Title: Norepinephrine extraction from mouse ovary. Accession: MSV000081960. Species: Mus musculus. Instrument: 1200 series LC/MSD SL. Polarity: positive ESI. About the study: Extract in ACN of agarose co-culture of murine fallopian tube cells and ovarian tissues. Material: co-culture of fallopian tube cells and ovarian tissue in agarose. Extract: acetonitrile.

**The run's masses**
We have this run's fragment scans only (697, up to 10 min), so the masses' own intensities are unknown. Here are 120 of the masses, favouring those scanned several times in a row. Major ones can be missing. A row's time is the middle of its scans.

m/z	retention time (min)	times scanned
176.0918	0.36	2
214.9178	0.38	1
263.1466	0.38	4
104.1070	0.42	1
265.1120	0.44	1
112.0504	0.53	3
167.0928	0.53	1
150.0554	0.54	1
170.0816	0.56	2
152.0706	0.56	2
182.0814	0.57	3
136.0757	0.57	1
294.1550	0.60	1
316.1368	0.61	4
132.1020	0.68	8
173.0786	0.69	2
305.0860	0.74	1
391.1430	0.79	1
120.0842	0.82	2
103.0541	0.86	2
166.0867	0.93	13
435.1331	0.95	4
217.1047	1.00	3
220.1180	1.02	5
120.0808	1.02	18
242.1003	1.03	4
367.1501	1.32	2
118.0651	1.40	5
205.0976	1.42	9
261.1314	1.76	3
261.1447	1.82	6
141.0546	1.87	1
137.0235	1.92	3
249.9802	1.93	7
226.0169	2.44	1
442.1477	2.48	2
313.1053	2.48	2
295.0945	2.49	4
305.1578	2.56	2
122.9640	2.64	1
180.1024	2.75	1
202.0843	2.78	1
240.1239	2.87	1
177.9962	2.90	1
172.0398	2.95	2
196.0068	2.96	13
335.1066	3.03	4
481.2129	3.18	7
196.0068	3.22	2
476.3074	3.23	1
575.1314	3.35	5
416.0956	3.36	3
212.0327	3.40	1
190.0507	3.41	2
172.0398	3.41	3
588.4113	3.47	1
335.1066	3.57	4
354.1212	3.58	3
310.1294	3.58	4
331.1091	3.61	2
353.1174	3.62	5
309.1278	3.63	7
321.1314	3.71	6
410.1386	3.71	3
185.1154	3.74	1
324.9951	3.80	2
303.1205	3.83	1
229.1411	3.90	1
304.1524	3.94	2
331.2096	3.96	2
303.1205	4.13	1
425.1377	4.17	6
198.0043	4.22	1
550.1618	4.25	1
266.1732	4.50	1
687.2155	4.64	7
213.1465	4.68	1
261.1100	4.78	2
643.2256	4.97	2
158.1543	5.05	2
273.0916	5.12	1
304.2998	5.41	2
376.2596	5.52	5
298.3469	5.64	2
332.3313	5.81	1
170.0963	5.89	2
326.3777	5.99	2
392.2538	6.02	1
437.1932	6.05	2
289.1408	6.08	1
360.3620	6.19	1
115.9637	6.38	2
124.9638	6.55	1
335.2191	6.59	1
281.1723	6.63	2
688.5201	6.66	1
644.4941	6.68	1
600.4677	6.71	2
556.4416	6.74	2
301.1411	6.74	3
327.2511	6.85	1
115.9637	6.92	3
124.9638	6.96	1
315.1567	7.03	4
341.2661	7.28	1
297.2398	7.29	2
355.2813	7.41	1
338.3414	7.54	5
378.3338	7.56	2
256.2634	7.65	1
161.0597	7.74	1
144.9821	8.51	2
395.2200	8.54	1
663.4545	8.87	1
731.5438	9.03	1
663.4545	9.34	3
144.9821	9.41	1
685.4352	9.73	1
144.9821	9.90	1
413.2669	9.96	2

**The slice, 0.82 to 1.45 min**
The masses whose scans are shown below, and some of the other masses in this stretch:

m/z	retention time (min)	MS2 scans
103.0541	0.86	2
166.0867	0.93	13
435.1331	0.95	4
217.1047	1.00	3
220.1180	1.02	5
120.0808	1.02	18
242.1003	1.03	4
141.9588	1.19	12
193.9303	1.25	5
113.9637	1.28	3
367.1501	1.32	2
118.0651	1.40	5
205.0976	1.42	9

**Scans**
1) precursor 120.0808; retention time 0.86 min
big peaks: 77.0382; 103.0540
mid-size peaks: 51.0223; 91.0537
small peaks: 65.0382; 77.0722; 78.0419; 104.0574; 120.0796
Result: Ion formula C8H10N+; adduct and structure open.
Assigned peaks:
51.0223 = C4H3+
65.0382 = C5H5+
77.0382 = C6H5+
91.0537 = C7H7+
103.0540 = C8H7+
120.0796 = C8H10N+ precursor

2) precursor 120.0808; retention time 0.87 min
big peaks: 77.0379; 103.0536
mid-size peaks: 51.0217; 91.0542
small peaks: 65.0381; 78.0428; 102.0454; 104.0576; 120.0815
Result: Ion formula C8H10N+; adduct and structure open. Class: Benzene and substituted derivatives.
Assigned peaks:
51.0217 = C4H3+
65.0381 = C5H5+
77.0379 = C6H5+
91.0542 = C7H7+
103.0536 = C8H7+
120.0815 = C8H10N+ precursor

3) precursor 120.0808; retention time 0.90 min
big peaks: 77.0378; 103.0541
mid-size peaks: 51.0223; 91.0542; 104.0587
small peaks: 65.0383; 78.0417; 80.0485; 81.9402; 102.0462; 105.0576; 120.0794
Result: Ion formula C8H10N+; adduct and structure open. Class: Benzene and substituted derivatives.
Assigned peaks:
51.0223 = C4H3+
65.0383 = C5H5+
77.0378 = C6H5+
91.0542 = C7H7+
103.0541 = C8H7+
120.0794 = C8H10N+ precursor

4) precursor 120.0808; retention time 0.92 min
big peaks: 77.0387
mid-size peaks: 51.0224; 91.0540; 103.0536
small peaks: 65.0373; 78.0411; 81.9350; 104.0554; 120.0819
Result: Ion formula C8H10N+; adduct and structure open.
Assigned peaks:
51.0224 = C4H3+
77.0387 = C6H5+
91.0540 = C7H7+
103.0536 = C8H7+
120.0819 = C8H10N+ precursor

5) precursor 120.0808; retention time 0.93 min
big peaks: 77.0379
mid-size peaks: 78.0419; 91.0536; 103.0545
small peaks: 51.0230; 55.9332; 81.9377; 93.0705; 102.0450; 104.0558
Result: Ion formula C8H10N+; adduct and structure open. A better scan would help confirm this.
Assigned peaks:
51.0230 = C4H3+
77.0379 = C6H5+
91.0536 = C7H7+
93.0705 = C7H9+
103.0545 = C8H7+

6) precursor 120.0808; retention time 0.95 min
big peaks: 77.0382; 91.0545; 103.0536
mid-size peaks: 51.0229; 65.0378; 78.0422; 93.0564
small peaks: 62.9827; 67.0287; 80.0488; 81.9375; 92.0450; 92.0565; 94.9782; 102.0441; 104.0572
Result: Ion formula C8H10N+; adduct and structure open. Class: Benzene and substituted derivatives.
Assigned peaks:
51.0229 = C4H3+
65.0378 = C5H5+
77.0382 = C6H5+
80.0488 = C5H6N+
91.0545 = C7H7+
93.0564 = C6H7N+•
103.0536 = C8H7+

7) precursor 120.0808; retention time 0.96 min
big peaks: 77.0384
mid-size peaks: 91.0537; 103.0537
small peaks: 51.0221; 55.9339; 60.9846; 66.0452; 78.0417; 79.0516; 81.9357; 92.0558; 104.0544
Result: Ion formula C8H10N+; adduct and structure open.
Assigned peaks:
51.0221 = C4H3+
77.0384 = C6H5+
91.0537 = C7H7+
103.0537 = C8H7+

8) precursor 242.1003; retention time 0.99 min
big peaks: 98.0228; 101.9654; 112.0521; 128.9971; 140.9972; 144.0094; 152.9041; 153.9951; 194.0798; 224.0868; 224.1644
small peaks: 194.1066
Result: Ion formula C9H17NNaO5+; adduct and structure open. This ion alone may not settle the call. Much of the strong signal is not assigned to this ion.

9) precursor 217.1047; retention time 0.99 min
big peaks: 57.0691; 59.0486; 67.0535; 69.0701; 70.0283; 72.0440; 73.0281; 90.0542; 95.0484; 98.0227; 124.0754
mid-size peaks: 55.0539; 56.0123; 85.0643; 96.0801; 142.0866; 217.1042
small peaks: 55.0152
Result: Low-mass fragments fit 142.0866 C7H12NO2+, 96.0801 C6H10N+, 72.0440 C3H6NO+, 70.0283 C3H4NO+, 67.0535 C5H7+, 59.0486 C3H7O+, 57.0691 C4H9+, 56.0123 C2H2NO+, 55.0539 C4H7+.

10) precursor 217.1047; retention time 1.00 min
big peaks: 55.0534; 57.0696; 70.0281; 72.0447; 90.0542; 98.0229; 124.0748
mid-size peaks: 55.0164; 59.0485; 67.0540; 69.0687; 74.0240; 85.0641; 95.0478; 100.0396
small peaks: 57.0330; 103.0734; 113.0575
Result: Low-mass fragments fit 72.0447 C3H6NO+, 70.0281 C3H4NO+, 69.0687 C5H9+, 67.0540 C5H7+, 59.0485 C3H7O+, 57.0696 C4H9+, 57.0330 C3H5O+, 55.0534 C4H7+.

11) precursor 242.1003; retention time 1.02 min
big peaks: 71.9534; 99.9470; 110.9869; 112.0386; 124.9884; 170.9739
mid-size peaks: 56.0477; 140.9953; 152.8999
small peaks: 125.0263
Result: Ion formula C9H17NNaO5+; adduct and structure open. This ion alone may not settle the call. Much of the strong signal is not assigned to this ion.

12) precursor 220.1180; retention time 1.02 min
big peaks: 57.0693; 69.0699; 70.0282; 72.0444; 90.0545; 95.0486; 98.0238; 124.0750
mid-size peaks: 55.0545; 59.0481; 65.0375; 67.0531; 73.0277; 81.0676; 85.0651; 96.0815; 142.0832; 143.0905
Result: [M+H]+ of pantothenic acid (C9H17NO5); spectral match. CC(C)(CO)C(O)C(=O)NCCC(=O)O. Compound class: Organooxygen compounds.
Assigned peaks:
55.0545 = C4H7+
57.0693 = C4H9+
59.0481 = C3H7O+
65.0375 = C5H5+
67.0531 = C5H7+
69.0699 = C5H9+
70.0282 = C3H4NO+
72.0444 = C3H6NO+
73.0277 = C3H5O2+
85.0651 = C5H9O+
90.0545 = C3H8NO2+
95.0486 = C6H7O+
96.0815 = C6H10N+
98.0238 = C4H4NO2+
124.0750 = C7H10NO+

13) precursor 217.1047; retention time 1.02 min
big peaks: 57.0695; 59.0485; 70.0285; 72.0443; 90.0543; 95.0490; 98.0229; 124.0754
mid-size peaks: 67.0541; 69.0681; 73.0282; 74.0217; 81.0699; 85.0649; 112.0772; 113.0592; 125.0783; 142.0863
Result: Low-mass fragments fit 81.0699 C6H9+, 72.0443 C3H6NO+, 70.0285 C3H4NO+, 67.0541 C5H7+, 59.0485 C3H7O+, 57.0695 C4H9+.

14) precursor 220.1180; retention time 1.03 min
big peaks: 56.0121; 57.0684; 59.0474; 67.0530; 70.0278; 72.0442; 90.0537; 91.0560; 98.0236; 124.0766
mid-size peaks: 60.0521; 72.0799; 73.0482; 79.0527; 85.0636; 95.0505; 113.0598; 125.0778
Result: Likely pantothenic acid, CC(C)(CO)C(O)C(=O)NCCC(=O)O (C9H17NO5, [M+H]+).
Assigned peaks:
56.0121 = C2H2NO+
67.0530 = C5H7+
70.0278 = C3H4NO+
72.0442 = C3H6NO+
72.0799 = C4H10N+
85.0636 = C5H9O+
98.0236 = C4H4NO2+
113.0598 = C6H9O2+
124.0766 = C7H10NO+
Chance of each structure for C9H17NO5 [M+H]+:
pantothenic acid, CC(C)(CO)C(O)C(=O)NCCC(=O)O 81%
3-[(2,4-dihydroxy-4-methylpentanoyl)amino]propanoic acid, CC(C)(O)CC(O)C(=O)NCCC(=O)O 5%
other 14%

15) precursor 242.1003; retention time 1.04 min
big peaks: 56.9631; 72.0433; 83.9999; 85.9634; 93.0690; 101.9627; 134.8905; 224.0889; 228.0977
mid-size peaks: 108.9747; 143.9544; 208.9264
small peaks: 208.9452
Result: Appears at about the same time as scan 12, and together they fit one molecule, C9H17NO5, as [M+H]+ there and [M+Na]+ here. That would make the ion C9H17NNaO5+.

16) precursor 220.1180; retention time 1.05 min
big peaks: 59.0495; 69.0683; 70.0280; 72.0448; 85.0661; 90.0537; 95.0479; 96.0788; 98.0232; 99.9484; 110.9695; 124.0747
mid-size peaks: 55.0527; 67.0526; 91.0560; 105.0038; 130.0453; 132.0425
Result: Likely pantothenic acid, CC(C)(CO)C(O)C(=O)NCCC(=O)O (C9H17NO5, [M+H]+).

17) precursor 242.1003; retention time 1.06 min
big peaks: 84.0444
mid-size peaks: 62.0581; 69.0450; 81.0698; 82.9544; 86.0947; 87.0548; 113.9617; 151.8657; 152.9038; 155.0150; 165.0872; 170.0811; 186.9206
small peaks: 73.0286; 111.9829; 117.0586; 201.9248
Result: Appears at about the same time as scan 12, and the two masses fit one molecule, C9H17NO5, as [M+H]+ there and [M+Na]+ here. So this ion is probably C9H17NNaO5+.

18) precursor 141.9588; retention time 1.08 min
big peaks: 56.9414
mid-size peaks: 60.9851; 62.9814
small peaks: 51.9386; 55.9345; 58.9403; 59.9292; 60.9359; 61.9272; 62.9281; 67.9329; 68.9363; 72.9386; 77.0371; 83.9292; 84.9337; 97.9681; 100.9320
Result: Likely inorganic or metal-containing ion.

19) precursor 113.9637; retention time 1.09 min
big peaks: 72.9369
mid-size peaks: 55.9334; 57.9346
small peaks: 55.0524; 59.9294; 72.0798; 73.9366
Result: Likely inorganic or metal-containing ion.

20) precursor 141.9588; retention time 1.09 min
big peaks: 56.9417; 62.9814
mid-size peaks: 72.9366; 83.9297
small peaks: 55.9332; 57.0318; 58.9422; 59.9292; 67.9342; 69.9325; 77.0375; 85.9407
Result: Likely inorganic or metal-containing ion. A better scan would help confirm this.

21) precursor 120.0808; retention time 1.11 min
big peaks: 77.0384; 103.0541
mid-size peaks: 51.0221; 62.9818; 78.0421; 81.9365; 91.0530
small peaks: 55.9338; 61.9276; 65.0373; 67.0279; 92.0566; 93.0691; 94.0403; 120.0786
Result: Ion formula C8H10N+; adduct and structure open. A better scan would help confirm this.
Assigned peaks:
51.0221 = C4H3+
77.0384 = C6H5+
91.0530 = C7H7+
93.0691 = C7H9+
103.0541 = C8H7+

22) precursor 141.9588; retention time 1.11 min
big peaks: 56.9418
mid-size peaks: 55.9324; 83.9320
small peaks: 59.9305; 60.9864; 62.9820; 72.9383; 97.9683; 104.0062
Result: Likely inorganic or metal-containing ion.

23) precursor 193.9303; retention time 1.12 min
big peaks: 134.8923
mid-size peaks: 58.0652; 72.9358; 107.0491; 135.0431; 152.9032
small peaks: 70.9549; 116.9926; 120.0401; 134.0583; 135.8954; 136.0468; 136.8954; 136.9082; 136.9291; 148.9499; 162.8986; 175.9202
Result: Likely inorganic or metal-containing ion.

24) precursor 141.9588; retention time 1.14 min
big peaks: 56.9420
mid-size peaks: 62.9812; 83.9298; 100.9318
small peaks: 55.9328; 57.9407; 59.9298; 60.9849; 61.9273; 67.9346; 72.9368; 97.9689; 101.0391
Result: Likely inorganic or metal-containing ion.

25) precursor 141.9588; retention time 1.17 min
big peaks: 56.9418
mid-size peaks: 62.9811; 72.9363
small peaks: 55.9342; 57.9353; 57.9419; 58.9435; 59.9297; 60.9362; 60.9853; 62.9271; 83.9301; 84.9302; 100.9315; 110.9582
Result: Likely inorganic or metal-containing ion. A better scan would help confirm this.

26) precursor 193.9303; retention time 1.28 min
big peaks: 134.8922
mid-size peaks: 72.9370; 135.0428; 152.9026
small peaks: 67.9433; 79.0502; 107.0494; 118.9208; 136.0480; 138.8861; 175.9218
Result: Likely inorganic or metal-containing ion.

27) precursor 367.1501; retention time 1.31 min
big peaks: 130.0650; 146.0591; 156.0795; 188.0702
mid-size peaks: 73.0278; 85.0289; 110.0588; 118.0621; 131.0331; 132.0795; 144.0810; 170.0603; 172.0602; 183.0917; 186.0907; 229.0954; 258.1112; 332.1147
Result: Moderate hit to 1-beta-D-Glucopyranosyl-L-tryptophan, NC(Cc1cn(C2OC(CO)C(O)C(O)C2O)c2ccccc12)C(=O)O; C17H22N2O7 as [M+H]+. The formula is firmer than the structure. Belongs to Nucleoside and nucleotide analogues.
Assigned peaks:
85.0289 = C4H5O2+
130.0650 = C9H8N+
132.0795 = C9H10N+
144.0810 = C10H10N+
146.0591 = C9H8NO+
156.0795 = C11H10N+
170.0603 = C11H8NO+
172.0602 = C7H10NO4+
183.0917 = C12H11N2+
186.0907 = C12H12NO+
188.0702 = C11H10NO2+
229.0954 = C13H13N2O2+
258.1112 = C15H16NO3+

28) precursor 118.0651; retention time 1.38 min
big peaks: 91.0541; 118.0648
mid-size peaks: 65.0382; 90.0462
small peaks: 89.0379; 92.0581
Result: Ion formula C8H8N+; adduct and structure open.
Assigned peaks:
65.0382 = C5H5+
89.0379 = C7H5+
90.0462 = C7H6+•
91.0541 = C7H7+
118.0648 = C8H8N+ precursor

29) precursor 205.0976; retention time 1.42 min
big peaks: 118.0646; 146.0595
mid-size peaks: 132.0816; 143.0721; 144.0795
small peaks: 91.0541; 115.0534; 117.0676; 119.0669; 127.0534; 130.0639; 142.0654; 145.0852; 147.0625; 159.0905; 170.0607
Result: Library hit: Tryptophan; C11H12N2O2; [M+H]+; NC(Cc1c[nH]c2ccccc12)C(=O)O. Compound class: Organoheterocyclic compounds > Indoles and derivatives.
Assigned peaks:
91.0541 = C7H7+
115.0534 = C9H7+
118.0646 = C8H8N+ from *c1c[nH]c2ccccc12
127.0534 = C10H7+
130.0639 = C9H8N+ indolylmethyl (quinolinium)
132.0816 = C9H10N+ from *Cc1c[nH]c2ccccc12
142.0654 = C10H8N+
143.0721 = C10H9N+•
144.0795 = C10H10N+
146.0595 = C9H8NO+
159.0905 = C10H11N2+ tryptophan immonium
170.0607 = C11H8NO+

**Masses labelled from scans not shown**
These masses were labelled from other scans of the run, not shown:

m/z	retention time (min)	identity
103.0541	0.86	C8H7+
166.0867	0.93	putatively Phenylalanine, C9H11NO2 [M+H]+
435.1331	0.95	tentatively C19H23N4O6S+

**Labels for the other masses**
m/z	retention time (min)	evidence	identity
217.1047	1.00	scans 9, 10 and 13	unknown
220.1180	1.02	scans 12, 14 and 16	putatively pantothenic acid, C9H17NO5 [M+H]+
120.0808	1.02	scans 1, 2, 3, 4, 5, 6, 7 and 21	C8H10N+
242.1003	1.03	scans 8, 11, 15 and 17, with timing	probably [M+Na]+ of the molecule that gives 220.1180 (putatively pantothenic acid)
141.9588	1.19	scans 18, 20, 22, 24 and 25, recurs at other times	probably an inorganic or metal-containing ion (perhaps background, or a peak's tail)
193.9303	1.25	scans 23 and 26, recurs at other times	probably an inorganic or metal-containing ion (perhaps background, or a peak's tail)
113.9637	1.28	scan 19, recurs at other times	probably an inorganic or metal-containing ion (perhaps background, or a peak's tail)
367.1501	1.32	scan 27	tentatively 1-beta-D-Glucopyranosyl-L-tryptophan or an isomer, C17H22N2O7 [M+H]+
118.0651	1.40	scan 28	C8H8N+
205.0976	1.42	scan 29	putatively Tryptophan, C11H12N2O2 [M+H]+

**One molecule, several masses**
- At 1.02 min, 2 masses probably come from one molecule, putatively pantothenic acid (C9H17NO5): 220.1180 [M+H]+ and 242.1003 [M+Na]+.